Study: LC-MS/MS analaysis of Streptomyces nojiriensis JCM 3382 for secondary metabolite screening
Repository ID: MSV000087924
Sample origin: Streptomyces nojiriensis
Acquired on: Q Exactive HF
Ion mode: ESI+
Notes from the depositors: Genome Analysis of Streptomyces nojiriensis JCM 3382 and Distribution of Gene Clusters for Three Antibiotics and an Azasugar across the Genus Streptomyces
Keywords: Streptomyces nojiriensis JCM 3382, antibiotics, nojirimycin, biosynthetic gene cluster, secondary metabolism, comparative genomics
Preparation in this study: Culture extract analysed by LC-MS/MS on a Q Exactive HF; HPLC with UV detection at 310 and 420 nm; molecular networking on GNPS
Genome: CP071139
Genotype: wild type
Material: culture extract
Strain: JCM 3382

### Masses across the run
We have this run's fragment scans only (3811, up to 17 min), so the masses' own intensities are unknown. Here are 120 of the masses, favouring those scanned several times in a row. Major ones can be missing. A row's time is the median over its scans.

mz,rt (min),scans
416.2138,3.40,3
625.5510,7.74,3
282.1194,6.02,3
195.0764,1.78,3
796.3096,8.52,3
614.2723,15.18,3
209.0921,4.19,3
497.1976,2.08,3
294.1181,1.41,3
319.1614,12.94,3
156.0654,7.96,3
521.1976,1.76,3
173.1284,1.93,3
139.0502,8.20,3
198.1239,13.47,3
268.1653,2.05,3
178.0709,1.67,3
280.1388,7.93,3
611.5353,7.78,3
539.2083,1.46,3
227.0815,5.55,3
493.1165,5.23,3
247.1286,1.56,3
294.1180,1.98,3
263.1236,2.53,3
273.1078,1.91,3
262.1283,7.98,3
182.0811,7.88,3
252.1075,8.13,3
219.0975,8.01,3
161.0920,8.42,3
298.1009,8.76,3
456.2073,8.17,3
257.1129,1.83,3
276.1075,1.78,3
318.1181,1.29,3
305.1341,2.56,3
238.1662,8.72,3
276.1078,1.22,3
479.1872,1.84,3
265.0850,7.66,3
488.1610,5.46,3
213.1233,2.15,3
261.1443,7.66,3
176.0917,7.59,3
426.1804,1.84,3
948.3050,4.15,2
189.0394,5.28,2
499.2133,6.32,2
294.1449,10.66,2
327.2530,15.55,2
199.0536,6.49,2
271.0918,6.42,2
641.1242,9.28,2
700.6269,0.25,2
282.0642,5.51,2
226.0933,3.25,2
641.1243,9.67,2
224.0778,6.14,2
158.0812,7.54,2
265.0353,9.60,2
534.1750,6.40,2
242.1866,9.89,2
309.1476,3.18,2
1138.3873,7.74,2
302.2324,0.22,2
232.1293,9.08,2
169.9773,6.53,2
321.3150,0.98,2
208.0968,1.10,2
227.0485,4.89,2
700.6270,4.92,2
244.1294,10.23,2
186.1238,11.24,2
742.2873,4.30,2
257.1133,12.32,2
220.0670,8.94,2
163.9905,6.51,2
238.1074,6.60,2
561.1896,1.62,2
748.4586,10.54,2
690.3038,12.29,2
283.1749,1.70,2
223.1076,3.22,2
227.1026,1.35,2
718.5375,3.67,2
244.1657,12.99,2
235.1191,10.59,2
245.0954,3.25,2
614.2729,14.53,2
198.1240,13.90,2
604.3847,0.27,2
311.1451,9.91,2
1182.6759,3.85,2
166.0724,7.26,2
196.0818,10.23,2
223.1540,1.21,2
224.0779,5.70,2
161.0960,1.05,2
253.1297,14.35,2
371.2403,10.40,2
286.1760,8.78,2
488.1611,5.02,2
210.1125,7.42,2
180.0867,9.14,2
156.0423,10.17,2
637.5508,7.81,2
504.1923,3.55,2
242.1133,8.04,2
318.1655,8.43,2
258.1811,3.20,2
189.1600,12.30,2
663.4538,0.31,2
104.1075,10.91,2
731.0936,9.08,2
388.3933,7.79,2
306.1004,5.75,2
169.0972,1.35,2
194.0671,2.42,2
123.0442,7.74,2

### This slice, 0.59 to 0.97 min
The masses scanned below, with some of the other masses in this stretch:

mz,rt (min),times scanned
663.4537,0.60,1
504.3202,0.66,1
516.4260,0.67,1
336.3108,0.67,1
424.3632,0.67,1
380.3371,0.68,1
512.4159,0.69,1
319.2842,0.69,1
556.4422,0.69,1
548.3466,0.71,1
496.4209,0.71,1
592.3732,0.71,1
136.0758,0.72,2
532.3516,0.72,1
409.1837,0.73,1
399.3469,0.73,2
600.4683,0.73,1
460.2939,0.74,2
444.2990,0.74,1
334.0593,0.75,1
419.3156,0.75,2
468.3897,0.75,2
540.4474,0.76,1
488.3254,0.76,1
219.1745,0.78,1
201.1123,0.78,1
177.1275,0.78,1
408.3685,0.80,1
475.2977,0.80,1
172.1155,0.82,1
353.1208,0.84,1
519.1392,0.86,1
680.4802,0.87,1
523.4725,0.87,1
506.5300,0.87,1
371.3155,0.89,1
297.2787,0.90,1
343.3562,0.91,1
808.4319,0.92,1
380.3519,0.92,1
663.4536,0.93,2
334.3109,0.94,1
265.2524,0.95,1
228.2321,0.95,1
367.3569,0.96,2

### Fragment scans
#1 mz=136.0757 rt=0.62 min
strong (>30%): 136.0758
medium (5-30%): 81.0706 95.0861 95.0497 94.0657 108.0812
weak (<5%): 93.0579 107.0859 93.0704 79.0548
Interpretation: Composition C8H10NO+; not identified further. Possibly formed in the source.
Peak formulas, by exact mass:
- 136.0758 = C8H10NO+ (precursor)
- 108.0812 = C7H10N+ (loss of CO)
- 95.0497 = C6H7O+ (loss of C2H3N)
- 94.0657 = C6H8N+ (loss of C2H2O)
- 93.0704 = C7H9+ (loss of HNCO)
- 93.0579 = C6H7N+•
- 81.0706 = C6H9+ (loss of C2HNO)
- 79.0548 = C6H7+ (loss of C2H3NO)

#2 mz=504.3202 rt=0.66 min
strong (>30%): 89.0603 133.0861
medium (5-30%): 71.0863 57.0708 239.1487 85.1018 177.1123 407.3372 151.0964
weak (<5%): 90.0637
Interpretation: Tentatively C12-alkyl-5-ethoxy-sulfate, CCCCCCCCCCCCOCCOCCOCCOCCOCCOS(=O)(=O)O or a related isomer (C22H46O9S, [M+NH4]+).
Peak formulas, by exact mass:
- 407.3372 = C22H47O6+ (loss of H3NO3S)
- 177.1123 = C8H17O4+
- 151.0964 = C6H15O4+
- 133.0861 = C6H13O3+
- 89.0603 = C4H9O2+
- 85.1018 = C6H13+
- 71.0863 = C5H11+
- 57.0708 = C4H9+

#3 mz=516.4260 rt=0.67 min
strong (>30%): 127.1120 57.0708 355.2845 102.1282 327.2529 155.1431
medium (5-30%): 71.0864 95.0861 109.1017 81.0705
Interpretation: Composition C29H58NO6+; not identified further. Likely class: Glycerolipids.
Peak formulas, by exact mass:
- 355.2845 = C21H39O4+
- 155.1431 = C10H19O+
- 127.1120 = C8H15O+
- 109.1017 = C8H13+
- 95.0861 = C7H11+
- 81.0705 = C6H9+
- 71.0864 = C5H11+
- 57.0708 = C4H9+

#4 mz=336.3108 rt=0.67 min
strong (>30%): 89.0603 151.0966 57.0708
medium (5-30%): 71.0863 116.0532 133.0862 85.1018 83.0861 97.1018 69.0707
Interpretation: [M+NH4]+ of C18H38O4; probably Triethylene Glycol Monododecyl Ether, CCCCCCCCCCCCOCCOCCOCCO or a near isomer. Likely class: Organooxygen compounds.
Peak formulas, by exact mass:
- 151.0966 = C6H15O4+
- 97.1018 = C7H13+
- 85.1018 = C6H13+
- 83.0861 = C6H11+
- 71.0863 = C5H11+
- 69.0707 = C5H9+
- 57.0708 = C4H9+

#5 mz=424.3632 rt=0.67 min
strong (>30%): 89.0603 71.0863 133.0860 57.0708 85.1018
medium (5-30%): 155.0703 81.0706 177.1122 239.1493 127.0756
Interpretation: Tentatively Laureth-5, CCCCCCCCCCCCOCCOCCOCCOCCOCCO or a related isomer (C22H46O6, [M+NH4]+). Likely class: Organooxygen compounds.
Peak formulas, by exact mass:
- 239.1493 = C10H23O6+
- 155.0703 = C8H11O3+
- 127.0756 = C7H11O2+
- 85.1018 = C6H13+
- 81.0706 = C6H9+
- 71.0863 = C5H11+
- 57.0708 = C4H9+

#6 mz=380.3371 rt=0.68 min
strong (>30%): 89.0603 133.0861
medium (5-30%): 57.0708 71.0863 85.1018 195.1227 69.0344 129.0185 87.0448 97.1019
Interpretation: [M+NH4]+ of C20H42O5; probably 3,6,9,12-Tetraoxatetracosan-1-ol, CCCCCCCCCCCCOCCOCCOCCOCCO or a near isomer.
Peak formulas, by exact mass:
- 195.1227 = C8H19O5+
- 97.1019 = C7H13+
- 87.0448 = C4H7O2+
- 85.1018 = C6H13+
- 71.0863 = C5H11+
- 69.0344 = C4H5O+
- 57.0708 = C4H9+

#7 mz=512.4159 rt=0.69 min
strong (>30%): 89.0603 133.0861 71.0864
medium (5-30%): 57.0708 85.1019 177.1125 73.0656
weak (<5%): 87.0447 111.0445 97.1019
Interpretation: Tentatively Dodecylheptaglycol, CCCCCCCCCCCCOCCOCCOCCOCCOCCOCCOCCO or a related isomer (C26H54O8, [M+NH4]+).
Peak formulas, by exact mass:
- 177.1125 = C8H17O4+
- 133.0861 = C6H13O3+
- 111.0445 = C6H7O2+
- 97.1019 = C7H13+
- 89.0603 = C4H9O2+
- 87.0447 = C4H7O2+
- 85.1019 = C6H13+
- 73.0656 = C4H9O+
- 71.0864 = C5H11+
- 57.0708 = C4H9+

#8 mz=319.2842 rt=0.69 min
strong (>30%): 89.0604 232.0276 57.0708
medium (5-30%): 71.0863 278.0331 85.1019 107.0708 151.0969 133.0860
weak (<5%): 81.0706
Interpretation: Comes out with scan 4, and together they fit one molecule, C18H38O4, as [M+NH4]+ there and [M+H]+ here. [M+H]+ of C18H38O4; probably Triethylene Glycol Monododecyl Ether, CCCCCCCCCCCCOCCOCCOCCO or a near isomer.
Peak formulas, by exact mass:
- 151.0969 = C6H15O4+
- 107.0708 = C4H11O3+
- 85.1019 = C6H13+
- 81.0706 = C6H9+
- 71.0863 = C5H11+
- 57.0708 = C4H9+

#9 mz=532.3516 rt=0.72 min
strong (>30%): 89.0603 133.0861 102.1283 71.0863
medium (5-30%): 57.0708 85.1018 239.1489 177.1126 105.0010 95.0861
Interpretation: Composition C24H54NO9S+; not identified further.
Peak formulas, by exact mass:
- 239.1489 = C10H23O6+
- 177.1126 = C8H17O4+
- 133.0861 = C6H13O3+
- 105.0010 = C3H5O2S+
- 95.0861 = C7H11+
- 89.0603 = C4H9O2+
- 85.1018 = C6H13+
- 71.0863 = C5H11+
- 57.0708 = C4H9+

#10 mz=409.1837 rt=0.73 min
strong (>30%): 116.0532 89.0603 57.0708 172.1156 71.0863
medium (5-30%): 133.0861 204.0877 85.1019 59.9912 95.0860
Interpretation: Small ions: 133.0861 C6H13O3+, 95.0860 C7H11+, 89.0603 C4H9O2+, 85.1019 C6H13+. Commonly read as 133.0861 (polyethylene glycol unit), 89.0603 (polyethylene glycol unit), though other structures fit.

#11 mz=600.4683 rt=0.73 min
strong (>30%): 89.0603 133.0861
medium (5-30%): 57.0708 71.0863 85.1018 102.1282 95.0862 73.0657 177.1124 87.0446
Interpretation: Composition C30H66NO10+; not identified further. Likely class: Organooxygen compounds.
Peak formulas, by exact mass:
- 177.1124 = C8H17O4+
- 133.0861 = C6H13O3+
- 95.0862 = C7H11+
- 89.0603 = C4H9O2+
- 87.0446 = C4H7O2+
- 85.1018 = C6H13+
- 73.0657 = C4H9O+
- 71.0863 = C5H11+
- 57.0708 = C4H9+

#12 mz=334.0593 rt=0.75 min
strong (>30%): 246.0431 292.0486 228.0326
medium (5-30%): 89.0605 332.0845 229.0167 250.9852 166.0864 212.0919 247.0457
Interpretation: C12H16NO8S+; most likely C12H15NO8S as [M+H]+. No structure assigned. Likely class: Carboxylic acids and derivatives.
Peak formulas, by exact mass:
- 292.0486 = C10H14NO7S+ (loss of C2H2O)
- 246.0431 = C9H12NO5S+ (loss of C3H4O3)
- 229.0167 = C9H9O5S+
- 228.0326 = C9H10NO4S+
- 212.0919 = C10H14NO4+
- 166.0864 = C9H12NO2+
- 89.0605 = C4H9O2+

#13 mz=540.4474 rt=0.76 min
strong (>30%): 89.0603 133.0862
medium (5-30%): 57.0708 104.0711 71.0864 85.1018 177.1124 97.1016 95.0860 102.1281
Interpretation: Composition C28H62NO8+; not identified further. Likely class: Organooxygen compounds.
Peak formulas, by exact mass:
- 97.1016 = C7H13+
- 95.0860 = C7H11+
- 85.1018 = C6H13+
- 71.0864 = C5H11+
- 57.0708 = C4H9+

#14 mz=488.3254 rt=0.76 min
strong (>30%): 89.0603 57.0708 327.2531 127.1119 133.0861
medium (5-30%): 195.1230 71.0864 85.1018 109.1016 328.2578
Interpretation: Tentatively CCCCCCCCCCCCCCOCCOCCOCCOCCOS(=O)(=O)O or a related isomer (C22H46O8S, [M+NH4]+).
Peak formulas, by exact mass:
- 195.1230 = C8H19O5+
- 133.0861 = C6H13O3+
- 127.1119 = C8H15O+
- 109.1016 = C8H13+
- 89.0603 = C4H9O2+
- 85.1018 = C6H13+
- 71.0864 = C5H11+
- 57.0708 = C4H9+

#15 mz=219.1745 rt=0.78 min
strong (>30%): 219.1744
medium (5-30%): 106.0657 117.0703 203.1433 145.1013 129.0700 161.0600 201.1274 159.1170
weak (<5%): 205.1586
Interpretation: Composition C15H23O+; not identified further.
Peak formulas, by exact mass:
- 219.1744 = C15H23O+ (precursor)
- 205.1586 = C14H21O+ (loss of CH2)
- 203.1433 = C14H19O+ (loss of CH4)
- 159.1170 = C12H15+ (loss of C3H8O)
- 145.1013 = C11H13+ (loss of C4H10O)
- 117.0703 = C9H9+

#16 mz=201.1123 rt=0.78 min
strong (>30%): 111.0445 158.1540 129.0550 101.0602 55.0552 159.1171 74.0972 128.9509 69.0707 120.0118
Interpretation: Composition C10H17O4+; not identified further.
Peak formulas, by exact mass:
- 129.0550 = C6H9O3+ (loss of C4H8O)
- 111.0445 = C6H7O2+ (loss of C4H10O2)
- 101.0602 = C5H9O2+
- 69.0707 = C5H9+
- 55.0552 = C4H7+

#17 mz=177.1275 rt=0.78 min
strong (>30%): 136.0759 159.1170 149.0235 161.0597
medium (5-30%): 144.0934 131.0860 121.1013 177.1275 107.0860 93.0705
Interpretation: C12H17O+; most likely C12H16O as [M+H]+. No structure assigned. Some main peaks are unassigned, so the spectrum may be mixed.

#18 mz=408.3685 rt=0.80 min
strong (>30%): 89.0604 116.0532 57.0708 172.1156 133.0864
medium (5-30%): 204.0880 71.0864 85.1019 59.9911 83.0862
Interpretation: Best ion formula, uncertain: C22H50NO5+. This scan alone may not settle the call.
Candidates for C22H46O5 [M+NH4]+, with the chance of each:
- 2-[2-[2-(2-tetradecoxyethoxy)ethoxy]ethoxy]ethanol, CCCCCCCCCCCCCCOCCOCCOCCOCCO (0.24)
- 1-[2-[2-[2-(2-butoxyethoxy)ethoxy]ethoxy]ethoxy]decane, CCCCCCCCCCOCCOCCOCCOCCOCCCC (0.03)
- none of these (0.73)
Peak formulas, by exact mass:
- 85.1019 = C6H13+
- 83.0862 = C6H11+
- 71.0864 = C5H11+
- 57.0708 = C4H9+

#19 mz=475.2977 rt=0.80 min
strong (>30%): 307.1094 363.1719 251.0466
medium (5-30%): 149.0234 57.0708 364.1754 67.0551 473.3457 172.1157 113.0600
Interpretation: Best ion formula, uncertain: C28H44O4P+. This spectrum alone may not be enough to confirm it.

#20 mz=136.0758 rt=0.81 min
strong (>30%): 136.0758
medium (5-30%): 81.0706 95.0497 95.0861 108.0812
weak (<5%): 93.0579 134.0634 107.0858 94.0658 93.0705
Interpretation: Composition C8H10NO+; not identified further.
Peak formulas, by exact mass:
- 136.0758 = C8H10NO+ (precursor)
- 108.0812 = C7H10N+ (loss of CO)
- 95.0497 = C6H7O+ (loss of C2H3N)
- 94.0658 = C6H8N+ (loss of C2H2O)
- 93.0705 = C7H9+ (loss of HNCO)
- 93.0579 = C6H7N+•
- 81.0706 = C6H9+ (loss of C2HNO)

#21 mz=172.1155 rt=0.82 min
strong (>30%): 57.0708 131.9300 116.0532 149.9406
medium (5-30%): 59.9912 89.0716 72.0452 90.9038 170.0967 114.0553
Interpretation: C9H18NS+; most likely C9H17NS as [M+H]+. No structure assigned.
Candidates for C9H17NS [M+H]+, with the chance of each:
- CC(C)CCCCCN=C=S (in silico) (0.15)
- 1-isothiocyanato-2,4,4-trimethylpentane, CC(CN=C=S)CC(C)(C)C (0.09)
- 2-isothiocyanato-2,4,4-trimethylpentane, CC(C)(C)CC(C)(C)N=C=S (0.07)
- none of these (0.69)
Peak formulas, by exact mass:
- 116.0532 = C5H10NS+ (loss of C4H8)
- 59.9912 = CH2NS+
- 57.0708 = C4H9+

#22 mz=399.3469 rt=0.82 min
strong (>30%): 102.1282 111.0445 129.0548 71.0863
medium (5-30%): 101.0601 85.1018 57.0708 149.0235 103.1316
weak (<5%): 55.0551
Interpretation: C24H47O4+; most likely C24H46O4 as [M+H]+. No structure assigned. Likely class: Fatty Acyls.
Candidates for C24H46O4 [M+H]+, with the chance of each:
- Dilauroyl peroxide, CCCCCCCCCCCC(=O)OOC(=O)CCCCCCCCCCC (0.10)
- bis(7-methyloctyl) hexanedioate, CC(C)CCCCCCOC(=O)CCCCC(=O)OCCCCCCC(C)C (0.07)
- dinonyl hexanedioate, CCCCCCCCCOC(=O)CCCCC(=O)OCCCCCCCCC (0.06)
- bis(4-methyloctyl) hexanedioate, CCCCC(C)CCCOC(=O)CCCCC(=O)OCCCC(C)CCCC (0.04)
- none of these (0.73)
Peak formulas, by exact mass:
- 129.0548 = C6H9O3+
- 111.0445 = C6H7O2+
- 101.0601 = C5H9O2+
- 85.1018 = C6H13+
- 71.0863 = C5H11+
- 57.0708 = C4H9+
- 55.0551 = C4H7+

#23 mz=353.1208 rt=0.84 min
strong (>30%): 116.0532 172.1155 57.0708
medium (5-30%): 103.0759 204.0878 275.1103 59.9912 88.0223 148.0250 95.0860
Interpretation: Best ion formula, uncertain: C15H22NaO8+. This spectrum alone may not be enough to confirm it. Some main peaks are unassigned, so the spectrum may be mixed.

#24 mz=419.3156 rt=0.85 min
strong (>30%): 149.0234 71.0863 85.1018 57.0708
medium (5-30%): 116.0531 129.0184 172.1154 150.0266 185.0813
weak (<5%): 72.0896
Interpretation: C26H43O4+; most likely C26H42O4 as [M+H]+. No structure assigned. Likely class: Benzene and substituted derivatives.
Peak formulas, by exact mass:
- 185.0813 = C9H13O4+
- 149.0234 = C8H5O3+
- 129.0184 = C5H5O4+
- 85.1018 = C6H13+
- 71.0863 = C5H11+
- 57.0708 = C4H9+

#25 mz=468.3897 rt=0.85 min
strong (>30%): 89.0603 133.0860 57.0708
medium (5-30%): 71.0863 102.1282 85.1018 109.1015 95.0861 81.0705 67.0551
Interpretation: Composition C24H54NO7+; not identified further. Likely class: Organooxygen compounds.
Peak formulas, by exact mass:
- 109.1015 = C8H13+
- 95.0861 = C7H11+
- 85.1018 = C6H13+
- 81.0705 = C6H9+
- 71.0863 = C5H11+
- 67.0551 = C5H7+
- 57.0708 = C4H9+

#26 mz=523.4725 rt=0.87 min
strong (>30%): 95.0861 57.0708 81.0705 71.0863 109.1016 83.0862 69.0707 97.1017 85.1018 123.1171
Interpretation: C33H63O4+; most likely C33H64O5 as [M+H-H2O]+. No structure assigned. Likely class: Glycerolipids.
Peak formulas, by exact mass:
- 123.1171 = C9H15+
- 109.1016 = C8H13+
- 97.1017 = C7H13+
- 95.0861 = C7H11+
- 85.1018 = C6H13+
- 83.0862 = C6H11+
- 81.0705 = C6H9+
- 71.0863 = C5H11+
- 69.0707 = C5H9+
- 57.0708 = C4H9+

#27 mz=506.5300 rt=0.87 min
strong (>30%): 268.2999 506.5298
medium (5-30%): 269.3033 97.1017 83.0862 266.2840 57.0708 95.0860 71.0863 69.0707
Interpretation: Composition C34H68NO+; not identified further.
Peak formulas, by exact mass:
- 506.5298 = C34H68NO+ (precursor)
- 268.2999 = C18H38N+
- 97.1017 = C7H13+
- 95.0860 = C7H11+
- 83.0862 = C6H11+
- 71.0863 = C5H11+
- 69.0707 = C5H9+
- 57.0708 = C4H9+

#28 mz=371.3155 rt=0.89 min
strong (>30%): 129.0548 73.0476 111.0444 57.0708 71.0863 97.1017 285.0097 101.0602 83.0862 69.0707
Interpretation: C22H43O4+; most likely C22H42O4 as [M+H]+. No structure assigned.
Candidates for C22H42O4 [M+H]+, with the chance of each:
- 6-hexadecoxy-6-oxohexanoic acid, CCCCCCCCCCCCCCCCOC(=O)CCCCC(=O)O (0.05)
- 6-hexadecan-7-yloxy-6-oxohexanoic acid, CCCCCCCCCC(CCCCCC)OC(=O)CCCCC(=O)O (0.04)
- 6-(14-methylpentadecoxy)-6-oxohexanoic acid, CC(C)CCCCCCCCCCCCCOC(=O)CCCCC(=O)O (0.03)
- none of these (0.88)
Peak formulas, by exact mass:
- 129.0548 = C6H9O3+
- 111.0444 = C6H7O2+
- 101.0602 = C5H9O2+
- 97.1017 = C7H13+
- 83.0862 = C6H11+
- 71.0863 = C5H11+
- 69.0707 = C5H9+
- 57.0708 = C4H9+

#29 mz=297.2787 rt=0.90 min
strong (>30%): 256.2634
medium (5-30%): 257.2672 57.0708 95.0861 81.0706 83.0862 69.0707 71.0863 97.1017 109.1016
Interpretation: C19H37O2+; most likely C19H36O2 as [M+H]+. No structure assigned.
Peak formulas, by exact mass:
- 109.1016 = C8H13+
- 97.1017 = C7H13+
- 95.0861 = C7H11+
- 83.0862 = C6H11+
- 81.0706 = C6H9+
- 71.0863 = C5H11+
- 69.0707 = C5H9+
- 57.0708 = C4H9+

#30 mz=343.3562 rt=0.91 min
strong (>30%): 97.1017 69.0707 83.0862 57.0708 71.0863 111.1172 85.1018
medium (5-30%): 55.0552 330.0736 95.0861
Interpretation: C22H47O2+; most likely C22H46O2 as [M+H]+. No structure assigned. Likely class: Fatty Acyls.
Candidates for C22H46O2 [M+H]+, with the chance of each:
- 1,22-Docosanediol, OCCCCCCCCCCCCCCCCCCCCCCO (0.06)
- docosane-1,13-diol, CCCCCCCCCC(O)CCCCCCCCCCCCO (0.05)
- CC(O)CCCCCCCCCCCCCCCCCCCCO (in silico) (0.03)
- CCCCCCCCCCC(O)CCCCCCCCCCCO (in silico) (0.03)
- none of these (0.83)
Peak formulas, by exact mass:
- 111.1172 = C8H15+
- 97.1017 = C7H13+
- 95.0861 = C7H11+
- 85.1018 = C6H13+
- 83.0862 = C6H11+
- 71.0863 = C5H11+
- 69.0707 = C5H9+
- 57.0708 = C4H9+
- 55.0552 = C4H7+

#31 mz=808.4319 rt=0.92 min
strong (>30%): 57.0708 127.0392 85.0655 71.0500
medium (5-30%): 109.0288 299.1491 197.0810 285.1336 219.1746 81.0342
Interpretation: Small ions: 127.0392 C6H7O3+, 109.0288 C6H5O2+, 85.0655 C5H9O+, 81.0342 C5H5O+.

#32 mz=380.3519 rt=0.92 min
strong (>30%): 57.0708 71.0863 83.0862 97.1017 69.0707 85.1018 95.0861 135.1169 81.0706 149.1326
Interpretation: Small ions: 149.1326 C11H17+, 135.1169 C10H15+, 97.1017 C7H13+, 95.0861 C7H11+, 85.1018 C6H13+, 83.0862 C6H11+, 81.0706 C6H9+.

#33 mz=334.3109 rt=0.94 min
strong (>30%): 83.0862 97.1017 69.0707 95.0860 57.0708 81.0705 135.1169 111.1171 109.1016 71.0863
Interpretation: Composition C22H40NO+; not identified further.
Peak formulas, by exact mass:
- 135.1169 = C10H15+
- 111.1171 = C8H15+
- 109.1016 = C8H13+
- 97.1017 = C7H13+
- 95.0860 = C7H11+
- 83.0862 = C6H11+
- 81.0705 = C6H9+
- 71.0863 = C5H11+
- 69.0707 = C5H9+
- 57.0708 = C4H9+

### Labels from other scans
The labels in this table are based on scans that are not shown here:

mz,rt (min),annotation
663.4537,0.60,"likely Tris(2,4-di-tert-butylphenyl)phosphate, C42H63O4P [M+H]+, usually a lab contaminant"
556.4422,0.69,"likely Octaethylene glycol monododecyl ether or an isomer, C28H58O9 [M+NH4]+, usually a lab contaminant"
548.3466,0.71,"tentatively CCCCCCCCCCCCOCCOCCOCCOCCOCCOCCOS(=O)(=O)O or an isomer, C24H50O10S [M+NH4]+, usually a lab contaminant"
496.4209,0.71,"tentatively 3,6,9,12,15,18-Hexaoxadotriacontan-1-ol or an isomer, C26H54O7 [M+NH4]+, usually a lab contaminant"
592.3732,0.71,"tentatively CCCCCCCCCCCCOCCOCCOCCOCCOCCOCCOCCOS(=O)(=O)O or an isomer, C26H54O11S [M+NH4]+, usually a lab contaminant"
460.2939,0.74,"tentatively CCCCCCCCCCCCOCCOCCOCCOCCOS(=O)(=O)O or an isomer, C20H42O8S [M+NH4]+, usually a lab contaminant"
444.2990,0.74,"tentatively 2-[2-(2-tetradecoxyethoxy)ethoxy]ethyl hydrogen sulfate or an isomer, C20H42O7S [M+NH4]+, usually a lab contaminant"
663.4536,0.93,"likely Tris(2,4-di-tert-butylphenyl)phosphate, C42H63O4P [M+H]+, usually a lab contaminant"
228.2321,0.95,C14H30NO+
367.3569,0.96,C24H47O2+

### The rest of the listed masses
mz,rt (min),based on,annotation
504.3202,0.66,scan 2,"tentatively C12-alkyl-5-ethoxy-sulfate or an isomer, C22H46O9S [M+NH4]+, usually a lab contaminant"
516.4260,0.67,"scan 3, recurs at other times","C29H58NO6+ (perhaps background, or a peak's tail)"
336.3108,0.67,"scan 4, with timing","probably [M+NH4]+ of the molecule that gives 319.2842 (likely Triethylene Glycol Monododecyl Ether or an isomer), usually a lab contaminant"
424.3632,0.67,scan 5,"tentatively Laureth-5 or an isomer, C22H46O6 [M+NH4]+, usually a lab contaminant"
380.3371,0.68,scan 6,"likely 3,6,9,12-Tetraoxatetracosan-1-ol or an isomer, C20H42O5 [M+NH4]+, usually a lab contaminant"
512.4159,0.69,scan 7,"tentatively Dodecylheptaglycol or an isomer, C26H54O8 [M+NH4]+, usually a lab contaminant"
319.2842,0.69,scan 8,"likely Triethylene Glycol Monododecyl Ether or an isomer, C18H38O4 [M+H]+, usually a lab contaminant"
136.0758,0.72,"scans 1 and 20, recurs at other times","C8H10NO+ (perhaps background, or a peak's tail)"
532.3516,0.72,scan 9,C24H54NO9S+
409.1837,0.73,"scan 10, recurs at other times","no label (perhaps background, or a peak's tail)"
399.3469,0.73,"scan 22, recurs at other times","probably C24H46O4 [M+H]+ (perhaps background, or a peak's tail)"
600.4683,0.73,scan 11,"C30H66NO10+, in a PEG-type series, so probably a contaminant"
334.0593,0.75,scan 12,probably C12H15NO8S [M+H]+
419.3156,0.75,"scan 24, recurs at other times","probably C26H42O4 [M+H]+ (perhaps background, or a peak's tail)"
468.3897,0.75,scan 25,"C24H54NO7+, in a PEG-type series, so probably a contaminant"
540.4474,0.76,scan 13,C28H62NO8+
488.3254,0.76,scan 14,"tentatively CCCCCCCCCCCCCCOCCOCCOCCOCCOS(=O)(=O)O or an isomer, C22H46O8S [M+NH4]+, usually a lab contaminant"
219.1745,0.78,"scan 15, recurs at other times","C15H23O+ (perhaps background, or a peak's tail)"
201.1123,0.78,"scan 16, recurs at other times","C10H17O4+ (perhaps background, or a peak's tail)"
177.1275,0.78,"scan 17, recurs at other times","probably C12H16O [M+H]+ (the spectrum may be mixed) (perhaps background, or a peak's tail)"
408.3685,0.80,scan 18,tentatively C22H50NO5+
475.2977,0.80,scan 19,tentatively C28H44O4P+
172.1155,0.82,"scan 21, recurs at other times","probably C9H17NS [M+H]+ (perhaps background, or a peak's tail)"
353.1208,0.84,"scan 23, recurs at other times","tentatively C15H22NaO8+ (the spectrum may be mixed) (perhaps background, or a peak's tail)"
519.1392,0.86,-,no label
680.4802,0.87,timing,"probably [M+NH4]+ of the molecule that gives 663.4536 (likely Tris(2,4-di-tert-butylphenyl)phosphate), usually a lab contaminant"
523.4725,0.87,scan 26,probably C33H64O5 [M+H-H2O]+
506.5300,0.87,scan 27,C34H68NO+
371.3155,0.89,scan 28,probably C22H42O4 [M+H]+
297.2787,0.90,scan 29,probably C19H36O2 [M+H]+
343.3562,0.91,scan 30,probably C22H46O2 [M+H]+
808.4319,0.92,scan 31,no label
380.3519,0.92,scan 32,no label
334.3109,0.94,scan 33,C22H40NO+
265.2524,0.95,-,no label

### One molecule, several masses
- At 0.69 min, 2 masses probably come from one molecule, likely Triethylene Glycol Monododecyl Ether or an isomer (C18H38O4), usually a lab contaminant: 319.2842 [M+H]+ and 336.3108 [M+NH4]+.
- At 0.93 min, 2 masses probably come from one molecule, likely Tris(2,4-di-tert-butylphenyl)phosphate (C42H63O4P), usually a lab contaminant: 663.4536 [M+H]+ and 680.4802 [M+NH4]+.